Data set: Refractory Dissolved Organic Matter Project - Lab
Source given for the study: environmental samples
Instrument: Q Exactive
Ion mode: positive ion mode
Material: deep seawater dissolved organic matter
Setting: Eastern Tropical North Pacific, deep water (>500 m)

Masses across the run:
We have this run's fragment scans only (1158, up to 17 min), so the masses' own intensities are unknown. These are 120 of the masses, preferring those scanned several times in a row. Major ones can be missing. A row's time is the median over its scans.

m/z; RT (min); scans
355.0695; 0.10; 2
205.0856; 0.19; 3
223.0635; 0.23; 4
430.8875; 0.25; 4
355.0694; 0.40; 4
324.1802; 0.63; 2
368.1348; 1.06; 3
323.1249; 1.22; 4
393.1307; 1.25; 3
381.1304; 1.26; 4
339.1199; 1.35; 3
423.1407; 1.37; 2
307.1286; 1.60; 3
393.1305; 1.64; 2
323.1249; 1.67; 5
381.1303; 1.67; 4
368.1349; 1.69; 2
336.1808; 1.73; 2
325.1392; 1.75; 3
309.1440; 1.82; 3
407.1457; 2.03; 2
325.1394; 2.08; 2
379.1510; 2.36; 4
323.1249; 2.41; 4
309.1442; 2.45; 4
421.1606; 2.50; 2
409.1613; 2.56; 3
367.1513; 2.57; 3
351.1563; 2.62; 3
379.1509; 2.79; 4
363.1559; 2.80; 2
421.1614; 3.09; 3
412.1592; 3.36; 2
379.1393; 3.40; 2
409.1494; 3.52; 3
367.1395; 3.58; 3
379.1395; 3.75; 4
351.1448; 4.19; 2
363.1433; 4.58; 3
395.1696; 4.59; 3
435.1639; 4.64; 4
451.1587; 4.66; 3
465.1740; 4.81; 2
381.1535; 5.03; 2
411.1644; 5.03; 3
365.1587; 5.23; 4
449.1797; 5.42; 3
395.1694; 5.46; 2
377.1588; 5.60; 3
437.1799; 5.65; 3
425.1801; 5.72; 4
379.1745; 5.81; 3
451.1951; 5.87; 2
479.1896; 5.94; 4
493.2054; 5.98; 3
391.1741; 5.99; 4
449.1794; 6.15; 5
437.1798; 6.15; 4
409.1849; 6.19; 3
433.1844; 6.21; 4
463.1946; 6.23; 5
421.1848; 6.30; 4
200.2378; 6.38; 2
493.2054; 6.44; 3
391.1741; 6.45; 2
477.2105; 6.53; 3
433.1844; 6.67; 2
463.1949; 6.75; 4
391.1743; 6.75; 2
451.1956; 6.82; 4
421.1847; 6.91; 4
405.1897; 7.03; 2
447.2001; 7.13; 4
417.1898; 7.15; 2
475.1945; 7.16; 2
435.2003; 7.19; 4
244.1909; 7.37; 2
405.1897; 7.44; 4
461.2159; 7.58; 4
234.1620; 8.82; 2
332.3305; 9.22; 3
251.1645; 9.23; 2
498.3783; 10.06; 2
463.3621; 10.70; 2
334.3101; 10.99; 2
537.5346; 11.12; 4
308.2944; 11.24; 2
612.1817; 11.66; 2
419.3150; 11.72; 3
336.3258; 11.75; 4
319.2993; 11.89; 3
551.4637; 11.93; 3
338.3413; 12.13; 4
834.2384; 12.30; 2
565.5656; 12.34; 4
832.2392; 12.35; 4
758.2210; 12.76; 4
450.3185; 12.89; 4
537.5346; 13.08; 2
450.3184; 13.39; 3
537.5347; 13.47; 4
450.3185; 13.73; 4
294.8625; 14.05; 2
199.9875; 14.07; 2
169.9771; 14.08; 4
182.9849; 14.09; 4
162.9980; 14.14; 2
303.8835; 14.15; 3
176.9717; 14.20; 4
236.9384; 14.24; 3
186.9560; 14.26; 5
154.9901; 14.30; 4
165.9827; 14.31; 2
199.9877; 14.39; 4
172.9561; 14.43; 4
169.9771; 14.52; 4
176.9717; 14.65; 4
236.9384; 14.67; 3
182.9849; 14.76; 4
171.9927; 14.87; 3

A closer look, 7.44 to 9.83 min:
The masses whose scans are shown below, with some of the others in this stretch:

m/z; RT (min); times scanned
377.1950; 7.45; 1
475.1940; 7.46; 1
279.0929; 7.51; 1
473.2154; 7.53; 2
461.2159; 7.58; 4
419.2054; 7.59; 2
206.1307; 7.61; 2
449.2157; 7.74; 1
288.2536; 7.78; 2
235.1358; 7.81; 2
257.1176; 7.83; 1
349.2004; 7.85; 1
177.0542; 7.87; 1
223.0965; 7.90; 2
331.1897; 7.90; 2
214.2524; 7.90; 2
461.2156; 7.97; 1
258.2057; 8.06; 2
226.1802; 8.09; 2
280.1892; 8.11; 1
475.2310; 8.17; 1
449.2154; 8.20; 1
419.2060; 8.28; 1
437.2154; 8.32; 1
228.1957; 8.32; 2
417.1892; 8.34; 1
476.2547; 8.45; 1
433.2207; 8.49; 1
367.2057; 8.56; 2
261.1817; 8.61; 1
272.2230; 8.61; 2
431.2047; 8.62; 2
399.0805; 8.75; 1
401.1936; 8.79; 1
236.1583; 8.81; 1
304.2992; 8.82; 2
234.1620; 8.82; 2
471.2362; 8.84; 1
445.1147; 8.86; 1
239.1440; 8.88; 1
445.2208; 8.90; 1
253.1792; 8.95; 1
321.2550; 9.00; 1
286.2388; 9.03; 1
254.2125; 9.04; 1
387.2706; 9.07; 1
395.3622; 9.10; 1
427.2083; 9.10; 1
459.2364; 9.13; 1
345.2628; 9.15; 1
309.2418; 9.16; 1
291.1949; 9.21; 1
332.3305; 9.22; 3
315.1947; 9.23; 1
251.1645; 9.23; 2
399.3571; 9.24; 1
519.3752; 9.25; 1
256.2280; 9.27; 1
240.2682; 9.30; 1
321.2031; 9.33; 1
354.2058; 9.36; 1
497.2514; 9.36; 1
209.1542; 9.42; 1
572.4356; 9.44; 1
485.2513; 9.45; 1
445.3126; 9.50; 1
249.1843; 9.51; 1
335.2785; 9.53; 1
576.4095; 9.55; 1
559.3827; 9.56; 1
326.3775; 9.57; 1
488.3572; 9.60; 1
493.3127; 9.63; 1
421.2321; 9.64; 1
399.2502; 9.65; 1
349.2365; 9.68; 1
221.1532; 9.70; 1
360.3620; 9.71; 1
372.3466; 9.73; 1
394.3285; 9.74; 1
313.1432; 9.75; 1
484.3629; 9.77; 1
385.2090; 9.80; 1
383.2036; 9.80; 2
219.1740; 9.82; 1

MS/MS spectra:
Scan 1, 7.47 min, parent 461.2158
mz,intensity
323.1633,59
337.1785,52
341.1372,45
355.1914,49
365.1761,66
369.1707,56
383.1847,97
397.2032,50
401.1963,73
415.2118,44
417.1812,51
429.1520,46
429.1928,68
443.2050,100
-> Best ion formula, uncertain: C25H33O8+. Estimated probability 0.61.
Fragment ions:
323.1633 C21H23O3+
337.1785 C22H25O3+
341.1372 C20H21O5+
383.1847 C23H27O5+ loss of C2H6O3
443.2050 C25H31O7+ loss of H2O

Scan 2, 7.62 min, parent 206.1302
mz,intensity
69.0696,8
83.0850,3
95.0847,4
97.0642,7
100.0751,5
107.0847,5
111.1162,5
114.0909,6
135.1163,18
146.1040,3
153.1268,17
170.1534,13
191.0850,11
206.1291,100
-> Best ion formula, uncertain: C10H21ClNO+. Estimated probability 0.80.
Fragment ions:
69.0696 C5H9+
83.0850 C6H11+
95.0847 C7H11+
97.0642 C6H9O+
100.0751 C5H10NO+
107.0847 C8H11+
111.1162 C8H15+ loss of C2H6ClNO
114.0909 C6H12NO+ loss of C4H9Cl
170.1534 C10H20NO+ loss of HCl
206.1291 C10H21ClNO+ precursor

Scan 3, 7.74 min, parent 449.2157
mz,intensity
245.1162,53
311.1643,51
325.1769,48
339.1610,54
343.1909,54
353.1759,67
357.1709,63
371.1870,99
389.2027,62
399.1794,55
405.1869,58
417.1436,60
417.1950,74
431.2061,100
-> Best ion formula, uncertain: C24H33O8+.

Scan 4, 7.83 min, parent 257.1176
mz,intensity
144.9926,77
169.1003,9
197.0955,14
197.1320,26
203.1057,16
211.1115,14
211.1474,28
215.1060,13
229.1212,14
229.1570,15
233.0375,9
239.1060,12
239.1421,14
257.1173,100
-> Probably not a sample metabolite as such: calcium adduct ion, CaC13H22ONa+. Estimated probability 0.74.

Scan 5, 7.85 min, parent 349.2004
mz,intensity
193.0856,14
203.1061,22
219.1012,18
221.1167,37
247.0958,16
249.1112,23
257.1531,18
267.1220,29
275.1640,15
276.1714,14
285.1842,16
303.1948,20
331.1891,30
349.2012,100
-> Ion formula C20H29O5+; adduct and structure open. Estimated probability 1.00.
Fragment ions:
193.0856 C11H13O3+
203.1061 C13H15O2+
219.1012 C13H15O3+
221.1167 C13H17O3+
247.0958 C14H15O4+
249.1112 C14H17O4+
257.1531 C17H21O2+ loss of C3H8O3
267.1220 C14H19O5+ loss of C6H10
275.1640 C17H23O3+ loss of C3H6O2
276.1714 C17H24O3+•
285.1842 C19H25O2+ loss of CH2O2 + H2O
303.1948 C19H27O3+ loss of CH2O2
331.1891 C20H27O4+ loss of H2O
349.2012 C20H29O5+ precursor

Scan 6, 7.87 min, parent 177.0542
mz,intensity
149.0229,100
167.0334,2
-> Tentatively Monoethyl phthalate, CCOC(=O)c1ccccc1C(=O)O (C10H10O4, [M+H-H2O]+). Estimated probability 0.57.
Fragment ions:
149.0229 C8H5O3+ loss of C2H4
Ranked candidates for C10H10O4 [M+H-H2O]+:
Monoethyl phthalate, CCOC(=O)c1ccccc1C(=O)O 0.57
other 0.43

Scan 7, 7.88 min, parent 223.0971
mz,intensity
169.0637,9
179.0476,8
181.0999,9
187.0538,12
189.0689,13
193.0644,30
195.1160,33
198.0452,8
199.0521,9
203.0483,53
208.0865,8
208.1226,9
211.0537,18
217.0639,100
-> Best ion formula, uncertain: C12H15O4+. This scan alone may not settle the call.

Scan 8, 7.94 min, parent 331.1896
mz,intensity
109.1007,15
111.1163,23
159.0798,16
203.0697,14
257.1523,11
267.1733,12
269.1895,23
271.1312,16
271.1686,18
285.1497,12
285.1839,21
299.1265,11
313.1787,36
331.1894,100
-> Ion formula C20H27O4+; adduct and structure open. Estimated probability 0.99.
Fragment ions:
109.1007 C8H13+
111.1163 C8H15+
159.0798 C11H11O+
203.0697 C12H11O3+
257.1523 C17H21O2+ loss of C3H6O2
267.1733 C19H23O+ loss of CH2O2 + H2O
269.1895 C19H25O+ loss of CH2O3
271.1312 C17H19O3+ loss of C3H8O
271.1686 C18H23O2+ loss of C2H4O2
285.1839 C19H25O2+ loss of CH2O2
313.1787 C20H25O3+ loss of H2O
331.1894 C20H27O4+ precursor

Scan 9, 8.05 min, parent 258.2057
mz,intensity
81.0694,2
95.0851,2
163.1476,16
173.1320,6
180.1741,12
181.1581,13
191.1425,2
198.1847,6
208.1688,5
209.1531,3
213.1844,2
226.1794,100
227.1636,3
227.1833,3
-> Likely formula C14H27NO3 ([M+H]+, ion C14H28NO3+). Estimated probability 0.97. Likely class: Fatty Acyls.
Fragment ions:
163.1476 C12H19+
173.1320 C13H17+
180.1741 C12H22N+ loss of C2H6O3
181.1581 C12H21O+ loss of C2H7NO2
198.1847 C12H24NO+ loss of C2H4O2
208.1688 C13H22NO+
226.1794 C13H24NO2+ loss of CH4O
Ranked candidates for C14H27NO3 [M+H]+:
COC(=O)CCCCCCCCCCCC(N)=O (in silico) 0.09
14-amino-14-oxotetradecanoic acid, NC(=O)CCCCCCCCCCCCC(=O)O (in silico) 0.03
other 0.88

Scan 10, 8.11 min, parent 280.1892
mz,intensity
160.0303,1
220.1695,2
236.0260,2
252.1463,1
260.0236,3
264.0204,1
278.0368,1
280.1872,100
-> Best ion formula, uncertain: C14H27NNaO3+. This ion alone may not settle the call.

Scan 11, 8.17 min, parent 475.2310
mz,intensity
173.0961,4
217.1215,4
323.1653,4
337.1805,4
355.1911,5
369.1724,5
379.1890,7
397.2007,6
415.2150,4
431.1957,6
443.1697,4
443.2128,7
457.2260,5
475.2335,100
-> Best ion formula, uncertain: C26H35O8+.

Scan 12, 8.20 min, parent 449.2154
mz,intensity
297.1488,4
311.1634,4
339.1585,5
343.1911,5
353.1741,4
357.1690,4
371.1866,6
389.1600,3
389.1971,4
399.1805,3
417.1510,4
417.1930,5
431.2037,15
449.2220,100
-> Losses from the precursor: H2O to 431.2037. Candidate ion formulas, none certain: C23H30N4NaO4+ 0.09. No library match.

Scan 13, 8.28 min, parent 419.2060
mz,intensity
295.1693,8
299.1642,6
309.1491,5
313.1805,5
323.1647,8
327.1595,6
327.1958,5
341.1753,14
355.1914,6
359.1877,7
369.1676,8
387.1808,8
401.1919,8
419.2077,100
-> No confident formula. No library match.

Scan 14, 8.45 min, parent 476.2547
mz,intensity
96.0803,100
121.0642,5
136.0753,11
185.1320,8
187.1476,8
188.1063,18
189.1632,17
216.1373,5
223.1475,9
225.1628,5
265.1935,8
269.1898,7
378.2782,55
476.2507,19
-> Losses from the precursor: H3PO4 to 378.2782. Small ions: 136.0753 C8H10NO+, 121.0642 C8H9O+, 96.0803 C6H10N+. Candidate ion formulas, none certain: C26H39NO5P+ 0.27. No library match.

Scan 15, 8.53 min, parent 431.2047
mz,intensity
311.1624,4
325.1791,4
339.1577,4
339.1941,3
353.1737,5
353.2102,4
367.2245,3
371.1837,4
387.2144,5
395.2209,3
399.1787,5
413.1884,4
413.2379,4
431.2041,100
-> Ion formula C24H31O7+; adduct and structure open. This scan alone may not settle the call. Estimated probability 0.93.
Fragment ions:
311.1624 C20H23O3+
325.1791 C21H25O3+
339.1577 C21H23O4+ loss of C3H8O3
339.1941 C22H27O3+ loss of C2H4O4
353.1737 C22H25O4+ loss of C2H6O3
353.2102 C23H29O3+ loss of CH2O4
371.1837 C22H27O5+ loss of C2H4O2
387.2144 C23H31O5+ loss of CO2
399.1787 C23H27O6+ loss of CH4O
431.2041 C24H31O7+ precursor

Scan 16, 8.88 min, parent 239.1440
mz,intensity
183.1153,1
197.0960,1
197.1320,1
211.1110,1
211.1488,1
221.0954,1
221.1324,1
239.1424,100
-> Best ion formula, uncertain: C17H19O+. Estimated probability 0.85.
Fragment ions:
183.1153 C14H15+ loss of C3H4O
197.0960 C14H13O+ loss of C3H6
197.1320 C15H17+ loss of C2H2O
211.1110 C15H15O+ loss of C2H4
221.1324 C17H17+ loss of H2O
239.1424 C17H19O+ precursor

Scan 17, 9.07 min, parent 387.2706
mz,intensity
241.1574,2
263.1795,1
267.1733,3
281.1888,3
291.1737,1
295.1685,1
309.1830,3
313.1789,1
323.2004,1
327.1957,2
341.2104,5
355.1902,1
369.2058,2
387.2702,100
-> Best ion formula, uncertain: C19H40NaO6+. This ion alone may not settle the call.

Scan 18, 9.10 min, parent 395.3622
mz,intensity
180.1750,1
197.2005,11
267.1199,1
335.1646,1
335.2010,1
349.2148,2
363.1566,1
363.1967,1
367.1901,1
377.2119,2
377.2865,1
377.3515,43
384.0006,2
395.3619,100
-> Ion formula C24H47N2O2+; adduct and structure open. This scan alone may not settle the call. Estimated probability 0.96.
Fragment ions:
197.2005 C12H25N2+
377.3515 C24H45N2O+ loss of H2O
395.3619 C24H47N2O2+ precursor

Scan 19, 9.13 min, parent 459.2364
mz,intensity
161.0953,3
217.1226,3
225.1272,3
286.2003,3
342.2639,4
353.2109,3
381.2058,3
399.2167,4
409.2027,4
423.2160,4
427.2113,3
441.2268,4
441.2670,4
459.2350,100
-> Likely formula C26H34O7 ([M+H]+, ion C26H35O7+). Estimated probability 0.72.
Fragment ions:
161.0953 C11H13O+
225.1272 C16H17O+
353.2109 C23H29O3+
381.2058 C24H29O4+ loss of C2H6O3
399.2167 C24H31O5+ loss of C2H4O2
423.2160 C26H31O5+ loss of 2 H2O
427.2113 C25H31O6+ loss of CH4O
441.2268 C26H33O6+ loss of H2O
459.2350 C26H35O7+ precursor
Ranked candidates for C26H34O7 [M+H]+:
COC(=O)C12C(=O)C(C)(O)C(=O)C1(C)C(C)=CC1C3(C)CCC(=O)C(C)(C)C3C(=O)CC12C 0.23
COC(=O)C12CC(C)(O)C(=O)C(C)(CC3C(C)=C4CC(=O)OC(C)(C)C4=CCC31C)C21CO1 0.06
Berkeleyone B, C=C1C2(C)CC3C4(C)CCC(=O)OC(C)(C)C4=CCC3(C)C1(C(=O)OC)C(=O)C(C)(O)C2=O 0.05
other 0.66

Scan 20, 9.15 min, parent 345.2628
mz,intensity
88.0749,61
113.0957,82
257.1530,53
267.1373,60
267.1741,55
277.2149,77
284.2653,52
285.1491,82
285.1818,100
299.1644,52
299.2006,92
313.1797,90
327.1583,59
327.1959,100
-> Best ion formula, uncertain: C19H37O5+.

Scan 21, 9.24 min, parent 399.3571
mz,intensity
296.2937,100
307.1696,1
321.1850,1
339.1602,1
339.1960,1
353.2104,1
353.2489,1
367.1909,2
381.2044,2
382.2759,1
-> Tentatively pendecamaine, CCCCCCCCCCCCCCCC(=O)NCCC[N+](C)(C)CC(=O)[O-] or a related isomer (C23H46N2O3, [M+H]+). Estimated probability 0.59. Likely class: Carboxylic acids and derivatives. This scan alone may not settle the call.
Fragment ions:
296.2937 C19H38NO+

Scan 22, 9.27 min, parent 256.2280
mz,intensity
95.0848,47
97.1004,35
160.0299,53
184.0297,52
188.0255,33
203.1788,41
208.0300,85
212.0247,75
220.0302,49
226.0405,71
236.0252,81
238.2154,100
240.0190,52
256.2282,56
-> Best ion formula, uncertain: C15H30NO2+.

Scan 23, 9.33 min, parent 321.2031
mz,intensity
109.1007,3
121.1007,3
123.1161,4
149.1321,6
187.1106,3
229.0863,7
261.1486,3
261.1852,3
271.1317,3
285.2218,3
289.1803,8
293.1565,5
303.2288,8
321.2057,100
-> Small ions: 149.1321 C11H17+, 123.1161 C9H15+, 121.1007 C9H13+, 109.1007 C8H13+. No confident formula. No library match.

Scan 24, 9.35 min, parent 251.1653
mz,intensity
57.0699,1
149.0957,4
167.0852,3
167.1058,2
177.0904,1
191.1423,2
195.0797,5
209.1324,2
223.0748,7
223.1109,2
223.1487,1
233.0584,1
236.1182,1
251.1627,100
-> Small ions: 149.0957 C10H13O+, 57.0699 C4H9+. No confident formula. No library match.

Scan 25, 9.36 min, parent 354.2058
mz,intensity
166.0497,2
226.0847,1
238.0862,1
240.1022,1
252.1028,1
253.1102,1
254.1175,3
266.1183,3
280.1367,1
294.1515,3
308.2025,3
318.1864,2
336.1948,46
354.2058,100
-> Ion formula C22H28NO3+; adduct and structure open. This scan alone may not settle the call. Estimated probability 0.97.
Fragment ions:
254.1175 C16H16NO2+
336.1948 C22H26NO2+ loss of H2O
354.2058 C22H28NO3+ precursor

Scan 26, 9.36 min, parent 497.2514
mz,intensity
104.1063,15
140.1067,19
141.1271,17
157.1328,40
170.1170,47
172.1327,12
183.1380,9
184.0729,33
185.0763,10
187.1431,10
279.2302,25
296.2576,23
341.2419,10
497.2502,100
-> Small ions: 172.1327 C9H18NO2+, 170.1170 C9H16NO2+, 157.1328 C8H17N2O+, 141.1271 C9H17O+, 140.1067 C8H14NO+, 104.1063 C5H14NO+. No confident formula. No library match.

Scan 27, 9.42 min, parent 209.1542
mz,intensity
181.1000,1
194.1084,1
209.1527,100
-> Best ion formula, uncertain: C13H21O2+. This scan alone may not settle the call.

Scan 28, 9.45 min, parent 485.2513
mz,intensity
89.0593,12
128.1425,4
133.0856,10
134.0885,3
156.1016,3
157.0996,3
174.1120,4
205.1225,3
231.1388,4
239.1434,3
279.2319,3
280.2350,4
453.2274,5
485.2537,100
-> Small ions: 174.1120 C8H16NO3+, 156.1016 C8H14NO2+, 133.0856 C6H13O3+, 128.1425 C8H18N+, 89.0593 C4H9O2+. No confident formula. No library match.

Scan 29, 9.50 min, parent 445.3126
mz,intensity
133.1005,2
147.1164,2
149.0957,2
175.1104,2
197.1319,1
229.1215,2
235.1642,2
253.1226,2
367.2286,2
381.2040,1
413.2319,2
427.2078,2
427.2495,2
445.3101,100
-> Best ion formula, uncertain: C22H46NaO7+. This ion alone may not settle the call.

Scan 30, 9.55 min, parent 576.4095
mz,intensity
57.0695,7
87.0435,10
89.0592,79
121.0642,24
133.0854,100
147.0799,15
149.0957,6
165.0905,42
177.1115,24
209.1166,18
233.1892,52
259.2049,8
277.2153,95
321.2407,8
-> Tentatively Anapoe-X-114, CC(C)(C)CC(C)(C)c1ccc(OCCOCCOCCOCCOCCOCCOCCOCCO)cc1 (C30H54O9, [M+NH4]+). Estimated probability 0.53.
Fragment ions:
57.0695 C4H9+
87.0435 C4H7O2+
89.0592 C4H9O2+
121.0642 C8H9O+
133.0854 C6H13O3+
147.0799 C10H11O+
149.0957 C10H13O+
165.0905 C10H13O2+
177.1115 C8H17O4+
209.1166 C12H17O3+
233.1892 C16H25O+
259.2049 C18H27O+
277.2153 C18H29O2+
Ranked candidates for C30H54O9 [M+NH4]+:
Anapoe-X-114, CC(C)(C)CC(C)(C)c1ccc(OCCOCCOCCOCCOCCOCCOCCOCCO)cc1 0.53
CCCCCCCCc1ccc(OCCOCCOCCOCCOCCOCCOCCOCCO)cc1 0.11
other 0.36

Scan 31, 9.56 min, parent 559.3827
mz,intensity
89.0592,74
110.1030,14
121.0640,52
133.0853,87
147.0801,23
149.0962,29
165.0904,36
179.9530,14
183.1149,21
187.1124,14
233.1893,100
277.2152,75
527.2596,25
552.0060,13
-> Comes out with scan 30, and the two masses fit one molecule, C30H54O9, as [M+NH4]+ there and [M+H]+ here. That would make the ion C30H55O9+.
Fragment ions:
89.0592 C4H9O2+
121.0640 C8H9O+
133.0853 C6H13O3+
147.0801 C10H11O+
149.0962 C10H13O+
165.0904 C10H13O2+
233.1893 C16H25O+
277.2152 C18H29O2+
Ranked candidates for C30H54O9 [M+H]+:
Anapoe-X-114, CC(C)(C)CC(C)(C)c1ccc(OCCOCCOCCOCCOCCOCCOCCOCCO)cc1 0.19
CCCCCCCCc1ccc(OCCOCCOCCOCCOCCOCCOCCOCCO)cc1 0.13
other 0.68

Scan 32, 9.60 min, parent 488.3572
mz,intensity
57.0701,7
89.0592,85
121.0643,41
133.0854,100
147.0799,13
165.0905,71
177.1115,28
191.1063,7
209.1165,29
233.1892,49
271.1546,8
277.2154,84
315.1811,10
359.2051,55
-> [M+NH4]+ of C26H46O7, probably CC(C)(C)CC(C)(C)c1ccc(OCCOCCOCCOCCOCCOCCO)cc1. Estimated probability 0.77. Likely class: Benzene and substituted derivatives.
Fragment ions:
57.0701 C4H9+ (*C(C)(C)C)
121.0643 C8H9O+
147.0799 C10H11O+
165.0905 C10H13O2+
191.1063 C12H15O2+
209.1165 C12H17O3+
233.1892 C16H25O+ (*CCOc1ccc(C(C)(C)CC(C)(C)C)cc1)
359.2051 C18H31O7+ (*c1ccc(OCCOCCOCCOCCOCCOCCO)cc1)
Ranked candidates for C26H46O7 [M+NH4]+:
CC(C)(C)CC(C)(C)c1ccc(OCCOCCOCCOCCOCCOCCO)cc1 0.77
other 0.23

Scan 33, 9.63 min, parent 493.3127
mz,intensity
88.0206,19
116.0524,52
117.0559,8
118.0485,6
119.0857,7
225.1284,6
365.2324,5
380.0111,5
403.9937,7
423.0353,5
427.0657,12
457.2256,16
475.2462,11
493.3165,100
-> Elutes with scan 32, and together they fit one molecule, C26H46O7, as [M+NH4]+ there and [M+Na]+ here. From this scan alone: Small ions: 119.0857 C9H11+. No confident formula. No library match.

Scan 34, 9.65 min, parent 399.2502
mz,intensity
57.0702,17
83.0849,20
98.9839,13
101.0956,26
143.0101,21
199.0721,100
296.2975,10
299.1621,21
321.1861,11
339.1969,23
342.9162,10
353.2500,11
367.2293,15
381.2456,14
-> Tentatively Tri(butoxyethyl)phosphate, CCCCOCCOP(=O)(OCCOCCCC)OCCOCCCC (C18H39O7P, [M+H]+). Estimated probability 0.61. Likely class: Organic phosphoric acids and derivatives.
Fragment ions:
57.0702 C4H9+
83.0849 C6H11+
98.9839 H4O4P+
101.0956 C6H13O+
143.0101 C2H8O5P+
199.0721 C6H16O5P+
Ranked candidates for C18H39O7P [M+H]+:
Tri(butoxyethyl)phosphate, CCCCOCCOP(=O)(OCCOCCCC)OCCOCCCC 0.61
tris[2-(2-methylpropoxy)ethyl] phosphate, CC(C)COCCOP(=O)(OCCOCC(C)C)OCCOCC(C)C 0.04
other 0.35

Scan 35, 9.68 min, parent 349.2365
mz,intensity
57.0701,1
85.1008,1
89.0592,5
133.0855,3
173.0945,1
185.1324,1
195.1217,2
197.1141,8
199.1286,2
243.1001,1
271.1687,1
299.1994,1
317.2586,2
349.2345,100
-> Best ion formula, uncertain: C21H33O4+.

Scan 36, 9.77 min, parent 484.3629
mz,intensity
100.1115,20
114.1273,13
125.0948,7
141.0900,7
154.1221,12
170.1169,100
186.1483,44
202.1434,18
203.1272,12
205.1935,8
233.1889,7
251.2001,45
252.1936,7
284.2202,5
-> Likely formula C27H49NO6 ([M+H]+, ion C27H50NO6+). Estimated probability 0.77.
Fragment ions:
100.1115 C6H14N+
114.1273 C7H16N+
125.0948 C8H13O+
141.0900 C8H13O2+
154.1221 C9H16NO+
170.1169 C9H16NO2+
186.1483 C10H20NO2+
202.1434 C10H20NO3+
203.1272 C10H19O4+
205.1935 C15H25+
233.1889 C16H25O+
251.2001 C16H27O2+
284.2202 C16H30NO3+

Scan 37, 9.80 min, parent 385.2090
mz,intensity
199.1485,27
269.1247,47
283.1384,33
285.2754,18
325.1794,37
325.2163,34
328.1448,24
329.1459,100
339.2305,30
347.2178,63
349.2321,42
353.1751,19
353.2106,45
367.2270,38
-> Losses from the precursor: HCl to 349.2321, C4H8 to 329.1459. No confident formula. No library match.

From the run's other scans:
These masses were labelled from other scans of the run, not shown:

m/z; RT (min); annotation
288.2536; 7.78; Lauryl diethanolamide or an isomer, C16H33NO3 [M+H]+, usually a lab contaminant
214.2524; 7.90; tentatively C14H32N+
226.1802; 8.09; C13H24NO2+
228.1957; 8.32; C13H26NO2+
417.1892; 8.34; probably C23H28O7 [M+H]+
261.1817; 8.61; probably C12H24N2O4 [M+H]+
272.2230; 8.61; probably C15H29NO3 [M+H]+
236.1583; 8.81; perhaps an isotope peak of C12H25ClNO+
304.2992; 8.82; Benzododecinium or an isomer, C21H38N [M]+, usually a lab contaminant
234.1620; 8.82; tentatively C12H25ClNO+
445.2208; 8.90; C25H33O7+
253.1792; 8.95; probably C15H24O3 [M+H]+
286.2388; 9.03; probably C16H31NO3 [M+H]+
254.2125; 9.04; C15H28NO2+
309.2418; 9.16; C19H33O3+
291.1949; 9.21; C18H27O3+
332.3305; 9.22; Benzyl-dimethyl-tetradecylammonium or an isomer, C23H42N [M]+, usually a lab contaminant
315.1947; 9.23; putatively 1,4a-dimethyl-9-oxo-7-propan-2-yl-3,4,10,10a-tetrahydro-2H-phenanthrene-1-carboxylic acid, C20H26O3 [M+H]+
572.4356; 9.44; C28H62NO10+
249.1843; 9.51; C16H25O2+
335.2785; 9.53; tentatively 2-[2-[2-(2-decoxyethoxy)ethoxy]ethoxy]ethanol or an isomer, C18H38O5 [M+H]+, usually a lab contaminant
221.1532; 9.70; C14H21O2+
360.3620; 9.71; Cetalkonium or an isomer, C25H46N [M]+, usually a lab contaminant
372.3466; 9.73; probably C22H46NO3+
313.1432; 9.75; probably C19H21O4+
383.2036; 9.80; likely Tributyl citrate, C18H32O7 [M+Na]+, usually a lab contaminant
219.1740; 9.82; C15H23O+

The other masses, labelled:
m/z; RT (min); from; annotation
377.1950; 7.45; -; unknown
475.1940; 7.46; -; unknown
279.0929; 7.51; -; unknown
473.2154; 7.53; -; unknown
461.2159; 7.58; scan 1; tentatively C25H33O8+
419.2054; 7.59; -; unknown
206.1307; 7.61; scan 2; tentatively C10H21ClNO+
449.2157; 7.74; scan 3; tentatively C24H33O8+
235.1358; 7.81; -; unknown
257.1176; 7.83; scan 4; probably a calcium adduct ion
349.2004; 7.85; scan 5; C20H29O5+
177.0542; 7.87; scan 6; tentatively Monoethyl phthalate, C10H10O4 [M+H-H2O]+, usually a lab contaminant
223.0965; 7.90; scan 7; tentatively C12H15O4+
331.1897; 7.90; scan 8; C20H27O4+
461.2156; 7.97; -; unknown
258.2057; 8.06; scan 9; probably C14H27NO3 [M+H]+
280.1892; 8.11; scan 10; tentatively C14H27NNaO3+
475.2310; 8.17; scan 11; tentatively C26H35O8+
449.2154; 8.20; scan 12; unknown
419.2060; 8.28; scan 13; unknown
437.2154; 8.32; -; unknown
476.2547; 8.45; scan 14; unknown
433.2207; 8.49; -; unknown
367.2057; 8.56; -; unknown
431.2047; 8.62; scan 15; probably C24H31O7+
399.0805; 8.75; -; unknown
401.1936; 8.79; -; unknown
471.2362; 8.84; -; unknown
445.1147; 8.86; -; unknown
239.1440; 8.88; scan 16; tentatively C17H19O+
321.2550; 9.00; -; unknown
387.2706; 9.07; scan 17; tentatively C19H40NaO6+
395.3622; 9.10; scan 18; probably C24H47N2O2+
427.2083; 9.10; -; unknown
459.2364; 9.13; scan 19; probably C26H34O7 [M+H]+
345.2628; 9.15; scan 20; tentatively C19H37O5+
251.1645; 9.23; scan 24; unknown
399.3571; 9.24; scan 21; tentatively pendecamaine or an isomer, C23H46N2O3 [M+H]+, usually a lab contaminant
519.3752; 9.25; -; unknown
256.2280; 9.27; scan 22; tentatively C15H30NO2+
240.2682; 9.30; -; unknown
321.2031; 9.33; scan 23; unknown
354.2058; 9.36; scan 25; probably C22H28NO3+
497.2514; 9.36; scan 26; unknown
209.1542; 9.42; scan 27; tentatively C13H21O2+
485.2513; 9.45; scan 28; unknown
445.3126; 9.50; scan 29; tentatively C22H46NaO7+
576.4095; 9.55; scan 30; tentatively Anapoe-X-114, C30H54O9 [M+NH4]+, usually a lab contaminant
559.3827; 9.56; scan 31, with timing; probably [M+H]+ of the molecule that gives 576.4095 (tentatively Anapoe-X-114), usually a lab contaminant
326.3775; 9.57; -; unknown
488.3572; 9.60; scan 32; likely CC(C)(C)CC(C)(C)c1ccc(OCCOCCOCCOCCOCCOCCO)cc1, C26H46O7 [M+NH4]+, usually a lab contaminant
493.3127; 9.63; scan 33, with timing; probably [M+Na]+ of the molecule that gives 488.3572 (C26H46O7), usually a lab contaminant
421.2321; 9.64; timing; probably [M+Na]+ of the molecule that gives 399.2502 (tentatively Tri(butoxyethyl)phosphate), usually a lab contaminant
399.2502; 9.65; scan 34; tentatively Tri(butoxyethyl)phosphate, C18H39O7P [M+H]+, usually a lab contaminant
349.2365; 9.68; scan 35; tentatively C21H33O4+
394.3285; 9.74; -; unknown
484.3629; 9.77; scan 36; probably C27H49NO6 [M+H]+
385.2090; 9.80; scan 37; unknown

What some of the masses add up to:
- At 9.55 min, 2 masses probably come from one molecule, tentatively Anapoe-X-114 (C30H54O9), usually a lab contaminant: 576.4095 [M+NH4]+ and 559.3827 [M+H]+.
- At 9.60 min, 2 masses probably come from one molecule, likely CC(C)(C)CC(C)(C)c1ccc(OCCOCCOCCOCCOCCOCCO)cc1 (C26H46O7), usually a lab contaminant: 488.3572 [M+NH4]+ and 493.3127 [M+Na]+.
- At 9.65 min, 2 masses probably come from one molecule, tentatively Tri(butoxyethyl)phosphate (C18H39O7P), usually a lab contaminant: 399.2502 [M+H]+ and 421.2321 [M+Na]+.